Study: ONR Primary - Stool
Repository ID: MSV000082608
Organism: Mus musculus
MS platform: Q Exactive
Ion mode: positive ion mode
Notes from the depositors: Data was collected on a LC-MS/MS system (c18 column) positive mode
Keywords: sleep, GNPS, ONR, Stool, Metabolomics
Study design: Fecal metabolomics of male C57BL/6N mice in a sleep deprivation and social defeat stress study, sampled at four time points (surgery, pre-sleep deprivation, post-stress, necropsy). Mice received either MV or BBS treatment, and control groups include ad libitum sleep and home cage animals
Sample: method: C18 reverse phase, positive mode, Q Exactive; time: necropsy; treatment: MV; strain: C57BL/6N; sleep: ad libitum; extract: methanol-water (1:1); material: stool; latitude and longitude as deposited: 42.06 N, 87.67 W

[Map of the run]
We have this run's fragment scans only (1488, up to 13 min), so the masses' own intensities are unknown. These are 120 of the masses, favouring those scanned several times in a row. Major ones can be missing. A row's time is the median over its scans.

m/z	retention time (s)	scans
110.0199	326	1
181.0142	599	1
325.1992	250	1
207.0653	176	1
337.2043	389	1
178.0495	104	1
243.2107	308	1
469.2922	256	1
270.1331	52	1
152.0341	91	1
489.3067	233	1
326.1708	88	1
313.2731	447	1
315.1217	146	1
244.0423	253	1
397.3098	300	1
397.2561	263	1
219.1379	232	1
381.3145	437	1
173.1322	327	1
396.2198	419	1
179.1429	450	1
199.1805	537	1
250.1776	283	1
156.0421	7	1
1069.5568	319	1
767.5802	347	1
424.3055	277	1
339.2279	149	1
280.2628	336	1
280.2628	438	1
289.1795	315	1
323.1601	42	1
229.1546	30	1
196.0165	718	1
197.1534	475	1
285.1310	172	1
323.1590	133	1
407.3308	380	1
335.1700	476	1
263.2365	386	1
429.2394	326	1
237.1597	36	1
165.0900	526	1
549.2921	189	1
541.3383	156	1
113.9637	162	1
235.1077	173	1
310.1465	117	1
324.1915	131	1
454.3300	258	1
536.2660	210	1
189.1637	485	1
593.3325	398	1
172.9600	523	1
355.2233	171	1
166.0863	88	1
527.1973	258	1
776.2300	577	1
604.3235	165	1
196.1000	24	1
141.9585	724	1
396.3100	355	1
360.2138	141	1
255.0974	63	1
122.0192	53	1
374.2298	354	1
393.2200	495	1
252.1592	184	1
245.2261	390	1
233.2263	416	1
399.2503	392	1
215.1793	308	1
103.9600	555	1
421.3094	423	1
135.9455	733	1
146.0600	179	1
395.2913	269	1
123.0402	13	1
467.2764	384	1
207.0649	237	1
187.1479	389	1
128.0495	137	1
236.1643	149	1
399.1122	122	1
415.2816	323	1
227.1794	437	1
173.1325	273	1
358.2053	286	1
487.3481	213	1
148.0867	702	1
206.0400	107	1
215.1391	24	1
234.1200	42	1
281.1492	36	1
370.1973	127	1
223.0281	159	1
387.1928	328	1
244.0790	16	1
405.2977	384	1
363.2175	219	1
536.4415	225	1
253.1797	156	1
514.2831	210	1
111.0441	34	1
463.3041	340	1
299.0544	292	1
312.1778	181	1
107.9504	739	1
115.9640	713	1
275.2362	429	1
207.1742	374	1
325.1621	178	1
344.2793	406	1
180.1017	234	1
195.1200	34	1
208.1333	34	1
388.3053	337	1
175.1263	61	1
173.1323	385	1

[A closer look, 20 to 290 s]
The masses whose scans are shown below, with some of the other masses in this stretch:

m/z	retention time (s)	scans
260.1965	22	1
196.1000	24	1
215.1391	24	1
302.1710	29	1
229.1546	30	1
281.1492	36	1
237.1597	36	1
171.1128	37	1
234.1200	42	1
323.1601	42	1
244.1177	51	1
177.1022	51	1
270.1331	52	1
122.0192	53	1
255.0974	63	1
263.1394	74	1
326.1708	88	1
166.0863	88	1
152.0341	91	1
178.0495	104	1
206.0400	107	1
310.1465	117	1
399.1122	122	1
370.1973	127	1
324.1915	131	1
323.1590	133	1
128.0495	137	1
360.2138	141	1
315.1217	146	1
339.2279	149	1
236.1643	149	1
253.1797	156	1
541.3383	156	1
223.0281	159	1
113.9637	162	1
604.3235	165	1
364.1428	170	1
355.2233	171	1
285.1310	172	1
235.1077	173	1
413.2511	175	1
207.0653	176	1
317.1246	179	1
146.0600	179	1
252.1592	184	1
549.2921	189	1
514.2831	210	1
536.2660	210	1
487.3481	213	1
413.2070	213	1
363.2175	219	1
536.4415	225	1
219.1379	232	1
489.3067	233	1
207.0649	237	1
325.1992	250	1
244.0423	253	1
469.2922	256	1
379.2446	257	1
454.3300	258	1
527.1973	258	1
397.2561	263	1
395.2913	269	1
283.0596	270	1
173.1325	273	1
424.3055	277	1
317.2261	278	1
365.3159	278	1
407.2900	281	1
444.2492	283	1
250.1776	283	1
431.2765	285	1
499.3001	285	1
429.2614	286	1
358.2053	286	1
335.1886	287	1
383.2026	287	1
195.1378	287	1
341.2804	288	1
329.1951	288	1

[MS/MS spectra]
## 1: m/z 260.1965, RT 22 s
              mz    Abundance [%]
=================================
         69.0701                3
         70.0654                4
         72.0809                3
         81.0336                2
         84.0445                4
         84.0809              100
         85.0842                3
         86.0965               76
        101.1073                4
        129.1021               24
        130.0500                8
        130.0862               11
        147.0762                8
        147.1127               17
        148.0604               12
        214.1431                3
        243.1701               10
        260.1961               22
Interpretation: C12H26N3O3+; most likely C12H25N3O3 as [M+H]+. No structure assigned. Class: Carboxylic acids and derivatives.
Possible structures for C12H25N3O3 [M+H]+ (probability): 0.17 isoleucyl-lysine, CCC(C)C(N)C(=O)NC(CCCCN)C(=O)O; 0.10 leucyllysine, CC(C)CC(N)C(=O)NC(CCCCN)C(=O)O; 0.04 H-Lys-Leu-OH, CC(C)CC(NC(=O)C(N)CCCCN)C(=O)O; 0.04 Lysyl-Isoleucine, CCC(C)C(NC(=O)C(N)CCCCN)C(=O)O; 0.65 something else
Fragment ions: 260.1961 = C12H26N3O3+ precursor; 243.1701 = C12H23N2O3+ loss of NH3; 147.1127 = C6H15N2O2+ loss of C6H11NO; 147.0762 = C5H11N2O3+ loss of C7H15N; 130.0862 = C6H12NO2+ loss of C6H14N2O; 130.0500 = C5H8NO3+ loss of C7H18N2; 129.1021 = C6H13N2O+ loss of C6H13NO2; 101.1073 = C5H13N2+ loss of C7H13NO3; 86.0965 = C5H12N+ loss of C7H14N2O3; 84.0809 = C5H10N+ loss of C7H16N2O3

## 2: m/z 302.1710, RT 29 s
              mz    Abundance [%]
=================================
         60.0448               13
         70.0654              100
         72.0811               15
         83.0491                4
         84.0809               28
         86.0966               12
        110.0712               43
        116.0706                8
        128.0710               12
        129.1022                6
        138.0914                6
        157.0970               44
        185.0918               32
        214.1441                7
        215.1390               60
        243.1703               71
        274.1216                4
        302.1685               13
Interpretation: C13H24N3O5+; most likely C13H23N3O5 as [M+H]+. No structure assigned.
Fragment ions: 302.1685 = C13H24N3O5+ precursor; 243.1703 = C12H23N2O3+ loss of CHNO2; 215.1390 = C10H19N2O3+ loss of C3H5NO2; 214.1441 = C11H20NO3+ loss of C2H4N2O2; 185.0918 = C8H13N2O3+ loss of C5H11NO2; 157.0970 = C7H13N2O2+ loss of C6H11NO3; 138.0914 = C8H12NO+ loss of C5H12N2O4; 129.1022 = C6H13N2O+ loss of C7H11NO4; 128.0710 = C6H10NO2+ loss of C7H14N2O3; 116.0706 = C5H10NO2+ loss of C8H14N2O3; 110.0712 = C5H8N3+ loss of C8H16O5; 86.0966 = C5H12N+; 84.0809 = C5H10N+; 72.0811 = C4H10N+; 70.0654 = C4H8N+; 60.0448 = C2H6NO+

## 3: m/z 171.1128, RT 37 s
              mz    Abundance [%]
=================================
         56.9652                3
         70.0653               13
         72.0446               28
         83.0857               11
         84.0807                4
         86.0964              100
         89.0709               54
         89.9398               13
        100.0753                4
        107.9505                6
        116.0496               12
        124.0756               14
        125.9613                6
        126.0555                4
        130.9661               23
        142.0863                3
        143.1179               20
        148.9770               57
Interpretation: The ion is C8H15N2O2+.
Possible structures for C8H14N2O2 [M+H]+ (probability): 0.06 2-methyl-5-propan-2-yl-2,5-dihydropyrazine-3,6-diol, CC1N=C(O)C(C(C)C)N=C1O; 0.04 3-(2-methylpropyl)piperazine-2,5-dione, CC(C)CC1NC(=O)CNC1=O; 0.90 something else
Fragment ions: 143.1179 = C7H15N2O+ loss of CO; 126.0555 = C6H8NO2+ loss of C2H7N; 124.0756 = C7H10NO+ loss of CH5NO; 89.0709 = C3H9N2O+ loss of C5H6O; 86.0964 = C5H12N+ loss of C3H3NO2; 83.0857 = C6H11+ loss of C2H4N2O2; 72.0446 = C3H6NO+ loss of C5H9NO; 70.0653 = C4H8N+ loss of C4H7NO2

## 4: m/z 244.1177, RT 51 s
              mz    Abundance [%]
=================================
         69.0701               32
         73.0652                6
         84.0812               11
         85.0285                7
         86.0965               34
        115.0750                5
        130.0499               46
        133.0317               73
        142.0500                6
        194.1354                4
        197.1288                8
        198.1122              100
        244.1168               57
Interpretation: The ion is C11H18NO5+. This ion alone may not settle the call.
Fragment ions: 244.1168 = C11H18NO5+ precursor; 198.1122 = C10H16NO3+ loss of CH2O2; 142.0500 = C6H8NO3+ loss of C5H10O2; 130.0499 = C5H8NO3+ loss of C6H10O2; 115.0750 = C6H11O2+ loss of C5H7NO3; 86.0965 = C5H12N+ loss of C6H6O5; 85.0285 = C4H5O2+ loss of C7H13NO3; 84.0812 = C5H10N+ loss of C6H8O5; 73.0652 = C4H9O+ loss of C7H9NO4; 69.0701 = C5H9+ loss of C6H9NO5

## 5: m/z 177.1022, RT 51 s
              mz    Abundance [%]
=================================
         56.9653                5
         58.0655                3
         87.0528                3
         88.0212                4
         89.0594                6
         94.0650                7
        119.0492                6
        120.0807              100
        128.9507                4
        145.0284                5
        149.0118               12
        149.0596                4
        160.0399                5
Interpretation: The ion is C10H13N2O+. May be an in-source fragment.
Fragment ions: 120.0807 = C8H10N+ loss of C2H3NO; 119.0492 = C8H7O+ loss of C2H6N2; 94.0650 = C6H8N+ loss of C4H5NO

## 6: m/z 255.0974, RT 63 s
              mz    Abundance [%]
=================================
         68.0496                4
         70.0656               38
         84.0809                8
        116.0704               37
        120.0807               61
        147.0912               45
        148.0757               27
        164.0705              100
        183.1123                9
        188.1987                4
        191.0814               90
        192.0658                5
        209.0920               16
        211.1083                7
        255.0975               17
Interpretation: The ion is C11H15N2O5+.
Fragment ions: 255.0975 = C11H15N2O5+ precursor; 211.1083 = C10H15N2O3+ loss of CO2; 209.0920 = C10H13N2O3+ loss of CH2O2; 192.0658 = C10H10NO3+ loss of CH5NO2; 191.0814 = C10H11N2O2+ loss of CH2O2 + H2O; 183.1123 = C9H15N2O2+ loss of C2O3; 164.0705 = C9H10NO2+ loss of C2H5NO3; 148.0757 = C9H10NO+ loss of C2H5NO4; 147.0912 = C9H11N2+ loss of C2H4O5; 120.0807 = C8H10N+ loss of C3H5NO5; 116.0704 = C5H10NO2+ loss of C6H5NO3; 84.0809 = C5H10N+ loss of C6H5NO5; 70.0656 = C4H8N+ loss of C7H7NO5; 68.0496 = C4H6N+ loss of C7H9NO5

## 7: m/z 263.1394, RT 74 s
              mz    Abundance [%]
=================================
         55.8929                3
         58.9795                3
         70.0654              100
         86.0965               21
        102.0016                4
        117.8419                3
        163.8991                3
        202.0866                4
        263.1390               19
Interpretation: C14H19N2O3+; most likely C14H18N2O3 as [M+H]+. No structure assigned.
Possible structures for C14H18N2O3 [M+H]+ (probability): 0.40 Prolylyphenylalanine, O=C(O)C(Cc1ccccc1)NC(=O)C1CCCN1; 0.60 something else
Fragment ions: 263.1390 = C14H19N2O3+ precursor; 202.0866 = C12H12NO2+ loss of C2H7NO; 86.0965 = C5H12N+ loss of C9H7NO3; 70.0654 = C4H8N+ loss of C10H11NO3

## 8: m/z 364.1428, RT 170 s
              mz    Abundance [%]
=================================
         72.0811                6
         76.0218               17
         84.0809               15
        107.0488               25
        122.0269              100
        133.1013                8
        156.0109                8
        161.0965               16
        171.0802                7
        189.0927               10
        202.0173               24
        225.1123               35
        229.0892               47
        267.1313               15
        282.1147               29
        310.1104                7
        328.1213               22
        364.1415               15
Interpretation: C15H26NO7S+; most likely C15H25NO7S as [M+H]+. No structure assigned.
Fragment ions: 364.1415 = C15H26NO7S+ precursor; 328.1213 = C15H22NO5S+ loss of 2 H2O; 310.1104 = C15H20NO4S+ loss of 3 H2O; 282.1147 = C14H20NO3S+; 229.0892 = C11H17O3S+ loss of C4H9NO4; 225.1123 = C12H17O4+ loss of C3H9NO3S; 202.0173 = C7H8NO4S+ loss of C8H18O3; 171.0802 = C12H11O+; 161.0965 = C11H13O+; 156.0109 = C6H6NO2S+; 133.1013 = C10H13+; 122.0269 = C3H8NO2S+; 107.0488 = C7H7O+; 84.0809 = C5H10N+; 76.0218 = C2H6NS+; 72.0811 = C4H10N+

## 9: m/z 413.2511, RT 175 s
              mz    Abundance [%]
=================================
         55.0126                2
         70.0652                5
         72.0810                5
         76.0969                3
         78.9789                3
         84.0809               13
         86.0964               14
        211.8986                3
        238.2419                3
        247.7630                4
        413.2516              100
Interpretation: Fragments with one fitting formula: 86.0964 C5H12N+, 84.0809 C5H10N+, 72.0810 C4H10N+, 70.0652 C4H8N+. Possible markers: 86.0964 (leucine or isoleucine immonium), 84.0809 (lysine or pipecolate immonium), 70.0652 (proline immonium). No confident formula. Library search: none.

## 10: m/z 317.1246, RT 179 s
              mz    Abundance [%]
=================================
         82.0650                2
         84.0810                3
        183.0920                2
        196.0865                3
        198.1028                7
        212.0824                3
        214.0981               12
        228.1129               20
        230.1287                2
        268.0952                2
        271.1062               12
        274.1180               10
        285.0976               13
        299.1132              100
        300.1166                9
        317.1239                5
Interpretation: C15H17N4O4+; most likely C15H16N4O4 as [M+H]+. No structure assigned. Class: Pteridines and derivatives.
Fragment ions: 317.1239 = C15H17N4O4+ precursor; 299.1132 = C15H15N4O3+ loss of H2O; 285.0976 = C14H13N4O3+ loss of CH4O; 274.1180 = C14H16N3O3+ loss of HNCO; 228.1129 = C13H14N3O+ loss of C2H3NO3; 214.0981 = C12H12N3O+ loss of C3H5NO3; 198.1028 = C12H12N3+ loss of C3H5NO4

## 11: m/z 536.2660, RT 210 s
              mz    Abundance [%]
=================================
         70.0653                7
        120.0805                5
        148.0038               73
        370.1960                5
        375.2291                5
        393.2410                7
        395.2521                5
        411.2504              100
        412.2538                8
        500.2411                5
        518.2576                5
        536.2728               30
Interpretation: Level 2: C26H43NO7S | [M+Na]+ | CC(CCC(=O)NCCS(=O)(=O)O)C1CCC2C3C(O)CC4CC(=O)CCC4(C)C3CC(O)C12C.
Fragment ions: 411.2504 = C24H36NaO4+ loss of C2H7NO3S

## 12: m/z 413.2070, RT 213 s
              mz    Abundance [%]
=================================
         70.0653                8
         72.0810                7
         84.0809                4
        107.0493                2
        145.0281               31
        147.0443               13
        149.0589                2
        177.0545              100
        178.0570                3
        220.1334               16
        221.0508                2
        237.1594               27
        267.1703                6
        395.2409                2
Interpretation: C23H29N2O5+; most likely C23H28N2O5 as [M+H]+. No structure assigned.
Possible structures for C23H28N2O5 [M+H]+ (probability): 0.16 COc1cc(C=CC(=O)NCCCCNC(=O)CCc2ccc(O)cc2)ccc1O (in silico); 0.04 COc1cc(C=CC(=O)N(CCCCN)C(=O)CCc2ccc(O)cc2)ccc1O (in silico); 0.80 something else
Fragment ions: 267.1703 = C14H23N2O3+ loss of C9H6O2; 237.1594 = C13H21N2O2+ loss of C10H8O3; 220.1334 = C13H18NO2+ loss of C10H11NO3; 177.0545 = C10H9O3+; 147.0443 = C9H7O2+; 145.0281 = C9H5O2+; 72.0810 = C4H10N+; 70.0653 = C4H8N+

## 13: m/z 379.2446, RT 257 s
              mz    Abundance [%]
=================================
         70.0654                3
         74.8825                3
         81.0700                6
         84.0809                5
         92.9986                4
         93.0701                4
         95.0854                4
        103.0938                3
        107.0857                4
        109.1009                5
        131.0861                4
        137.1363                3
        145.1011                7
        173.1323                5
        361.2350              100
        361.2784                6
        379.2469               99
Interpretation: C20H36NaO5+; most likely C20H36O5 as [M+Na]+. No structure assigned. Class: Prenol lipids.
Fragment ions: 379.2469 = C20H36NaO5+ precursor; 361.2350 = C20H34NaO4+ loss of H2O; 173.1323 = C13H17+; 145.1011 = C11H13+; 131.0861 = C10H11+; 109.1009 = C8H13+; 81.0700 = C6H9+

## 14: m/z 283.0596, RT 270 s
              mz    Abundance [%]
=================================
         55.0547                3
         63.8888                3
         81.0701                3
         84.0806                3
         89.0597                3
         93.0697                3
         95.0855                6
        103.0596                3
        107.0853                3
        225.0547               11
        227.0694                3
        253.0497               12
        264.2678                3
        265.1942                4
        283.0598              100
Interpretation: Formula C16H10O5 ([M+H]+), rings plus double bonds: 12. No structure assigned.
Fragment ions: 283.0598 = C16H11O5+ precursor; 253.0497 = C15H9O4+ loss of CH2O; 227.0694 = C14H11O3+ loss of C2O2; 225.0547 = C14H9O3+ loss of C2H2O2

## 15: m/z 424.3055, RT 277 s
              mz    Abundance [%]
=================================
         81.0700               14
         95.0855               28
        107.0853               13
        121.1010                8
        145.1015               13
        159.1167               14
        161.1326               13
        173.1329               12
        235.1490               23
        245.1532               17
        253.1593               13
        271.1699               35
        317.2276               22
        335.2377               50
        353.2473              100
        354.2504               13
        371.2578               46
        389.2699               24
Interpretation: The ion is C24H42NO5+. Class: Steroids and steroid derivatives.
Fragment ions: 389.2699 = C24H37O4+ loss of H2O + NH3; 371.2578 = C24H35O3+ loss of 2 H2O + NH3; 353.2473 = C24H33O2+; 335.2377 = C24H31O+; 173.1329 = C13H17+; 161.1326 = C12H17+; 159.1167 = C12H15+; 145.1015 = C11H13+; 121.1010 = C9H13+; 107.0853 = C8H11+; 95.0855 = C7H11+; 81.0700 = C6H9+

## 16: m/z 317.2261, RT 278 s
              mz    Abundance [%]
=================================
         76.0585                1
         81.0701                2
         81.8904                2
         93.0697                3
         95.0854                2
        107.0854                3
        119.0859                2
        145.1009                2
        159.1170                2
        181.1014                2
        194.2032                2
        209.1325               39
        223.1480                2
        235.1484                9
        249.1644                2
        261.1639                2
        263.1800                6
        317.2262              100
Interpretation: Tentative composition C24H29+.
Fragment ions: 317.2262 = C24H29+ precursor; 263.1800 = C20H23+ loss of C4H6; 261.1639 = C20H21+ loss of C4H8; 249.1644 = C19H21+ loss of C5H8; 235.1484 = C18H19+ loss of C6H10; 223.1480 = C17H19+ loss of C7H10; 209.1325 = C16H17+ loss of C8H12; 181.1014 = C14H13+ loss of C10H16; 159.1170 = C12H15+ loss of C12H14; 145.1009 = C11H13+ loss of C13H16; 119.0859 = C9H11+ loss of C15H18; 107.0854 = C8H11+; 95.0854 = C7H11+; 93.0697 = C7H9+; 81.0701 = C6H9+

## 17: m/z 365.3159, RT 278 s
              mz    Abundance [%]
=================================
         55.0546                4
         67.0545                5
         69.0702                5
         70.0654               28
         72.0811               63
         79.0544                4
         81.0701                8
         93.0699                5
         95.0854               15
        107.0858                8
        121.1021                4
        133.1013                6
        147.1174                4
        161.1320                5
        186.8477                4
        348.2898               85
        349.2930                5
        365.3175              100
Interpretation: The ion is C22H41N2O2+.
Fragment ions: 365.3175 = C22H41N2O2+ precursor; 348.2898 = C22H38NO2+ loss of NH3; 161.1320 = C12H17+; 147.1174 = C11H15+; 133.1013 = C10H13+; 121.1021 = C9H13+; 107.0858 = C8H11+; 95.0854 = C7H11+; 93.0699 = C7H9+; 81.0701 = C6H9+; 79.0544 = C6H7+; 72.0811 = C4H10N+; 70.0654 = C4H8N+; 69.0702 = C5H9+; 67.0545 = C5H7+; 55.0546 = C4H7+

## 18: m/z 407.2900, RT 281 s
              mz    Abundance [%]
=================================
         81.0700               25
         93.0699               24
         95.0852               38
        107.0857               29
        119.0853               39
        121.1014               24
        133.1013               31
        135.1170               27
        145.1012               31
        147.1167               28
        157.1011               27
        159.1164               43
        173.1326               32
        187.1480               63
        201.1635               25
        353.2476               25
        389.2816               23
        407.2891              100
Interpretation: Fragments with one fitting formula: 173.1326 C13H17+, 159.1164 C12H15+, 157.1011 C12H13+, 147.1167 C11H15+, 145.1012 C11H13+, 135.1170 C10H15+, 133.1013 C10H13+, 121.1014 C9H13+, 119.0853 C9H11+, 107.0857 C8H11+, 95.0852 C7H11+, 93.0699 C7H9+, 81.0700 C6H9+. Formula candidates: C21H44O5P+, score 0.08. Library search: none.

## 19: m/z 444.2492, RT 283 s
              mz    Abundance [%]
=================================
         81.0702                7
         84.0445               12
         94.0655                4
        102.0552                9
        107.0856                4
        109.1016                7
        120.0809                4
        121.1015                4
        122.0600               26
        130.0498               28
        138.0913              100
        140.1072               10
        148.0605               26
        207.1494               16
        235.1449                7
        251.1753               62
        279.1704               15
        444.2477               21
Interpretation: Formula candidates: C24H34N3O5+, score 0.67. Top candidate: [M+H]+ of C24H33N3O5. If C24H34N3O5+: assigned product ions: 279.1704 C15H23N2O3+, 251.1753 C14H23N2O2+, 235.1449 C13H19N2O2+, 207.1494 C12H19N2O+, 148.0605 C5H10NO4+, 140.1072 C8H14NO+, 138.0913 C8H12NO+, 130.0498 C5H8NO3+, 122.0600 C7H8NO+, 120.0809 C8H10N+, 109.1016 C8H13+, 107.0856 C8H11+, 102.0552 C4H8NO2+, 94.0655 C6H8N+, 84.0445 C4H6NO+, 81.0702 C6H9+. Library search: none.

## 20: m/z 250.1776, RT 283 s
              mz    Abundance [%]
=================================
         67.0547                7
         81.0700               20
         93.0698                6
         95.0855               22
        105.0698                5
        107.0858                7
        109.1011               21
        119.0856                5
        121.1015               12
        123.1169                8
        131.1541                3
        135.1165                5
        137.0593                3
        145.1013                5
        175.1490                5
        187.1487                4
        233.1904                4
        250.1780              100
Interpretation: C13H25NNaO2+; most likely C13H25NO2 as [M+Na]+. No structure assigned. This ion alone may not settle the call.
Fragment ions: 250.1780 = C13H25NNaO2+ precursor; 175.1490 = C13H19+; 145.1013 = C11H13+; 135.1165 = C10H15+; 123.1169 = C9H15+ loss of C4H10NNaO2; 121.1015 = C9H13+; 119.0856 = C9H11+; 109.1011 = C8H13+ loss of C5H12NNaO2; 107.0858 = C8H11+; 105.0698 = C8H9+; 95.0855 = C7H11+ loss of C6H14NNaO2; 93.0698 = C7H9+; 81.0700 = C6H9+ loss of C7H16NNaO2; 67.0547 = C5H7+ loss of C8H18NNaO2

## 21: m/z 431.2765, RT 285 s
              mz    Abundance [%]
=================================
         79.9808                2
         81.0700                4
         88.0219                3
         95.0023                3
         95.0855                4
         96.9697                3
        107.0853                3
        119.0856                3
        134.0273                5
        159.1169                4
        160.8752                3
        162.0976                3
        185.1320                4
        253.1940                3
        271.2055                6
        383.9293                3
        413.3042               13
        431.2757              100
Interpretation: The ion is C24H40NaO5+. A better scan would help confirm this.

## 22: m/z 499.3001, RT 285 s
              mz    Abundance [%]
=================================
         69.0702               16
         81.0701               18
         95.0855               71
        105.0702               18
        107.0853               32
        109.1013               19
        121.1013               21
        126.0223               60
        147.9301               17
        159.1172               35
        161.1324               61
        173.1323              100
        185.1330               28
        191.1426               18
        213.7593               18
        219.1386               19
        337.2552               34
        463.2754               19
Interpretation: Fragments with one fitting formula: 173.1323 C13H17+, 161.1324 C12H17+, 159.1172 C12H15+, 121.1013 C9H13+, 109.1013 C8H13+, 107.0853 C8H11+, 105.0702 C8H9+, 95.0855 C7H11+, 81.0701 C6H9+, 69.0702 C5H9+. No confident formula. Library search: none.

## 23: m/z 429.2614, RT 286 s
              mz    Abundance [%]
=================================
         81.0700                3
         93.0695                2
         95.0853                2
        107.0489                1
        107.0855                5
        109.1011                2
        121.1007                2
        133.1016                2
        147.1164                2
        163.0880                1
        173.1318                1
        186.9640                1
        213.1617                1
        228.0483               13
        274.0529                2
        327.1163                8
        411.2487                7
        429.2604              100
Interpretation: Tentative composition C24H38NaO5+.

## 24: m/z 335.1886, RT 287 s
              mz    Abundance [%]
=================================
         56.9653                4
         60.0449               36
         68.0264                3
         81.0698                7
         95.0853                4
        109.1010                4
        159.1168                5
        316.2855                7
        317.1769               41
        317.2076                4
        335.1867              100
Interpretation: Tentative composition C19H28ClN2O+. A better scan would help confirm this.
Fragment ions: 335.1867 = C19H28ClN2O+ precursor; 317.1769 = C19H26ClN2+ loss of H2O; 159.1168 = C12H15+ loss of C7H13ClN2O; 109.1010 = C8H13+; 95.0853 = C7H11+; 81.0698 = C6H9+; 60.0449 = C2H6NO+

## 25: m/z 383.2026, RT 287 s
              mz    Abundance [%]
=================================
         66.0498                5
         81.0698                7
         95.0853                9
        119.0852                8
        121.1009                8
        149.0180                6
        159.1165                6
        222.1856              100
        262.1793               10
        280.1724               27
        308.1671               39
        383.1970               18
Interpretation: Fragments with one fitting formula: 159.1165 C12H15+, 121.1009 C9H13+, 119.0852 C9H11+, 95.0853 C7H11+, 81.0698 C6H9+. No confident formula. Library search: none.

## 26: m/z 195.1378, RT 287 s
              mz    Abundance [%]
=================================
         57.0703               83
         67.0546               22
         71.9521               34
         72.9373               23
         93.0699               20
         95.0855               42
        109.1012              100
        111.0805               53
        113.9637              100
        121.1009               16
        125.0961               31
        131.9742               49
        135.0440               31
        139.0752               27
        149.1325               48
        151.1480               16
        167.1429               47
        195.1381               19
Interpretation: C12H19O2+; most likely C12H18O2 as [M+H]+. No structure assigned.
Fragment ions: 195.1381 = C12H19O2+ precursor; 167.1429 = C11H19O+ loss of CO; 151.1480 = C11H19+ loss of CO2; 149.1325 = C11H17+ loss of CH2O2; 139.0752 = C8H11O2+ loss of C4H8; 125.0961 = C8H13O+ loss of C4H6O; 121.1009 = C9H13+ loss of C3H6O2; 111.0805 = C7H11O+ loss of C5H8O; 109.1012 = C8H13+ loss of C4H6O2; 95.0855 = C7H11+ loss of C5H8O2; 93.0699 = C7H9+ loss of C5H10O2; 67.0546 = C5H7+ loss of C7H12O2; 57.0703 = C4H9+ loss of C8H10O2

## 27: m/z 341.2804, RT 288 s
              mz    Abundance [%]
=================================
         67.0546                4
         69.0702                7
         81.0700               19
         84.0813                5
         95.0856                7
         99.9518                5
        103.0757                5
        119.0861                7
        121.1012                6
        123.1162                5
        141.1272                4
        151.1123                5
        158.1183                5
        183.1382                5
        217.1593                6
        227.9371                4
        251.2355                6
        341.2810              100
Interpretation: Tentative composition C19H37N2O3+. A better scan would help confirm this.
Fragment ions: 341.2810 = C19H37N2O3+ precursor; 183.1382 = C11H19O2+ loss of C8H18N2O; 158.1183 = C8H16NO2+ loss of C11H21NO; 151.1123 = C10H15O+ loss of C9H22N2O2; 141.1272 = C9H17O+; 123.1162 = C9H15+; 121.1012 = C9H13+; 119.0861 = C9H11+; 103.0757 = C5H11O2+; 95.0856 = C7H11+; 84.0813 = C5H10N+; 81.0700 = C6H9+; 69.0702 = C5H9+; 67.0546 = C5H7+

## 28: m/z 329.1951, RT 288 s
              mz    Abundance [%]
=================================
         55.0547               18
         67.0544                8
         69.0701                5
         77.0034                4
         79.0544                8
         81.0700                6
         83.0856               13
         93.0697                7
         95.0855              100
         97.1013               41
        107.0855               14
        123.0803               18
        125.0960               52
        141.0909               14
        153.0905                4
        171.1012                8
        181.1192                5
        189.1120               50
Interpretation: C17H29O6+; most likely C17H28O6 as [M+H]+. No structure assigned.
Fragment ions: 189.1120 = C9H17O4+ loss of C8H12O2; 171.1012 = C9H15O3+ loss of C8H14O3; 153.0905 = C9H13O2+ loss of C8H16O4; 141.0909 = C8H13O2+ loss of C9H16O4; 125.0960 = C8H13O+; 123.0803 = C8H11O+; 107.0855 = C8H11+; 97.1013 = C7H13+; 95.0855 = C7H11+; 93.0697 = C7H9+; 83.0856 = C6H11+; 81.0700 = C6H9+; 79.0544 = C6H7+; 69.0701 = C5H9+; 67.0544 = C5H7+; 55.0547 = C4H7+

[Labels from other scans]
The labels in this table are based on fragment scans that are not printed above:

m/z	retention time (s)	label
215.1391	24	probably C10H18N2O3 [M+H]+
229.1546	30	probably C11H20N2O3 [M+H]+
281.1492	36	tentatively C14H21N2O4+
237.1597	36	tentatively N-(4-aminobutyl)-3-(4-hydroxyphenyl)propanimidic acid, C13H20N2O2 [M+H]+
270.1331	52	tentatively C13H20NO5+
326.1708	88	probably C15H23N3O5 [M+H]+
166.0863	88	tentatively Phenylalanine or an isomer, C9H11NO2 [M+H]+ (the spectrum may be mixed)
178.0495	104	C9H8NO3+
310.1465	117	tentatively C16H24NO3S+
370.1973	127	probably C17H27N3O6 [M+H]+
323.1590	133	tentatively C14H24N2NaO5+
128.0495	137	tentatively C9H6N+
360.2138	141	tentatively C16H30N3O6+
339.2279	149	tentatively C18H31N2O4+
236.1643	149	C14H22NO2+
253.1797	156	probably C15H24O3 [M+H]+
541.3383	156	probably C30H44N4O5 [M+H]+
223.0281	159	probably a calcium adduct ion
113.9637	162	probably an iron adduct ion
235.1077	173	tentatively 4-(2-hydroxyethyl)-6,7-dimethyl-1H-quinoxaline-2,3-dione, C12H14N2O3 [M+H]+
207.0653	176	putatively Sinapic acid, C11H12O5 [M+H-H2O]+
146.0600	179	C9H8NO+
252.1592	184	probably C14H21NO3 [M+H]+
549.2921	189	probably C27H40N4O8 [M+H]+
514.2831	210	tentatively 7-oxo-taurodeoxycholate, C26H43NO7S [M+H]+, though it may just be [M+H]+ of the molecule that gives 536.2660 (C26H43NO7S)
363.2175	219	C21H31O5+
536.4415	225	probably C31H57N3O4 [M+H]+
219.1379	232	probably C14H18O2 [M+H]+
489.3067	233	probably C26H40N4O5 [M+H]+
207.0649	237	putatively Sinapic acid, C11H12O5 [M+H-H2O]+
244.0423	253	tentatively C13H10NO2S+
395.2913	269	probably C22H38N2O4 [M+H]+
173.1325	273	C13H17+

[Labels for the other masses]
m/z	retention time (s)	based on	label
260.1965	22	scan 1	probably C12H25N3O3 [M+H]+
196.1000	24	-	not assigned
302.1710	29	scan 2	probably C13H23N3O5 [M+H]+
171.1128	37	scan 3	C8H15N2O2+
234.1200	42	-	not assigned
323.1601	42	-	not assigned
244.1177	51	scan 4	probably C11H18NO5+
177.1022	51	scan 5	C10H13N2O+
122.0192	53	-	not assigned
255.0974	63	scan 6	C11H15N2O5+
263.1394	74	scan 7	probably C14H18N2O3 [M+H]+
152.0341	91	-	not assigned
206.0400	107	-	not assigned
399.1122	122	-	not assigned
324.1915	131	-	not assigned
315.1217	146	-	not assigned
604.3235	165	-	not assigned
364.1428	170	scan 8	probably C15H25NO7S [M+H]+
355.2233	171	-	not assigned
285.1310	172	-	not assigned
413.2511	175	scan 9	not assigned
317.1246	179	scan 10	probably C15H16N4O4 [M+H]+
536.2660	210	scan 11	putatively CC(CCC(=O)NCCS(=O)(=O)O)C1CCC2C3C(O)CC4CC(=O)CCC4(C)C3CC(O)C12C, C26H43NO7S [M+Na]+
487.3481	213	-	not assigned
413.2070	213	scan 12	probably C23H28N2O5 [M+H]+
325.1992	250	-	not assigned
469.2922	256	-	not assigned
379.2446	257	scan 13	probably C20H36O5 [M+Na]+
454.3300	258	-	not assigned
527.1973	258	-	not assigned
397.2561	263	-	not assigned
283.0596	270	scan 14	probably C16H10O5 [M+H]+
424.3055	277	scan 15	C24H42NO5+
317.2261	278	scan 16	tentatively C24H29+
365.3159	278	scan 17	C22H41N2O2+
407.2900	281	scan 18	not assigned
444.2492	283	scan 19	not assigned
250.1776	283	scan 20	probably C13H25NO2 [M+Na]+
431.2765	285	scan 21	probably C24H40NaO5+
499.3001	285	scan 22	not assigned
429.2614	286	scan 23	tentatively C24H38NaO5+
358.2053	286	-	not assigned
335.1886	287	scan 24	tentatively C19H28ClN2O+
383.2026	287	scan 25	not assigned
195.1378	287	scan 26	probably C12H18O2 [M+H]+
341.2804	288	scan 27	tentatively C19H37N2O3+
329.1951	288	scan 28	probably C17H28O6 [M+H]+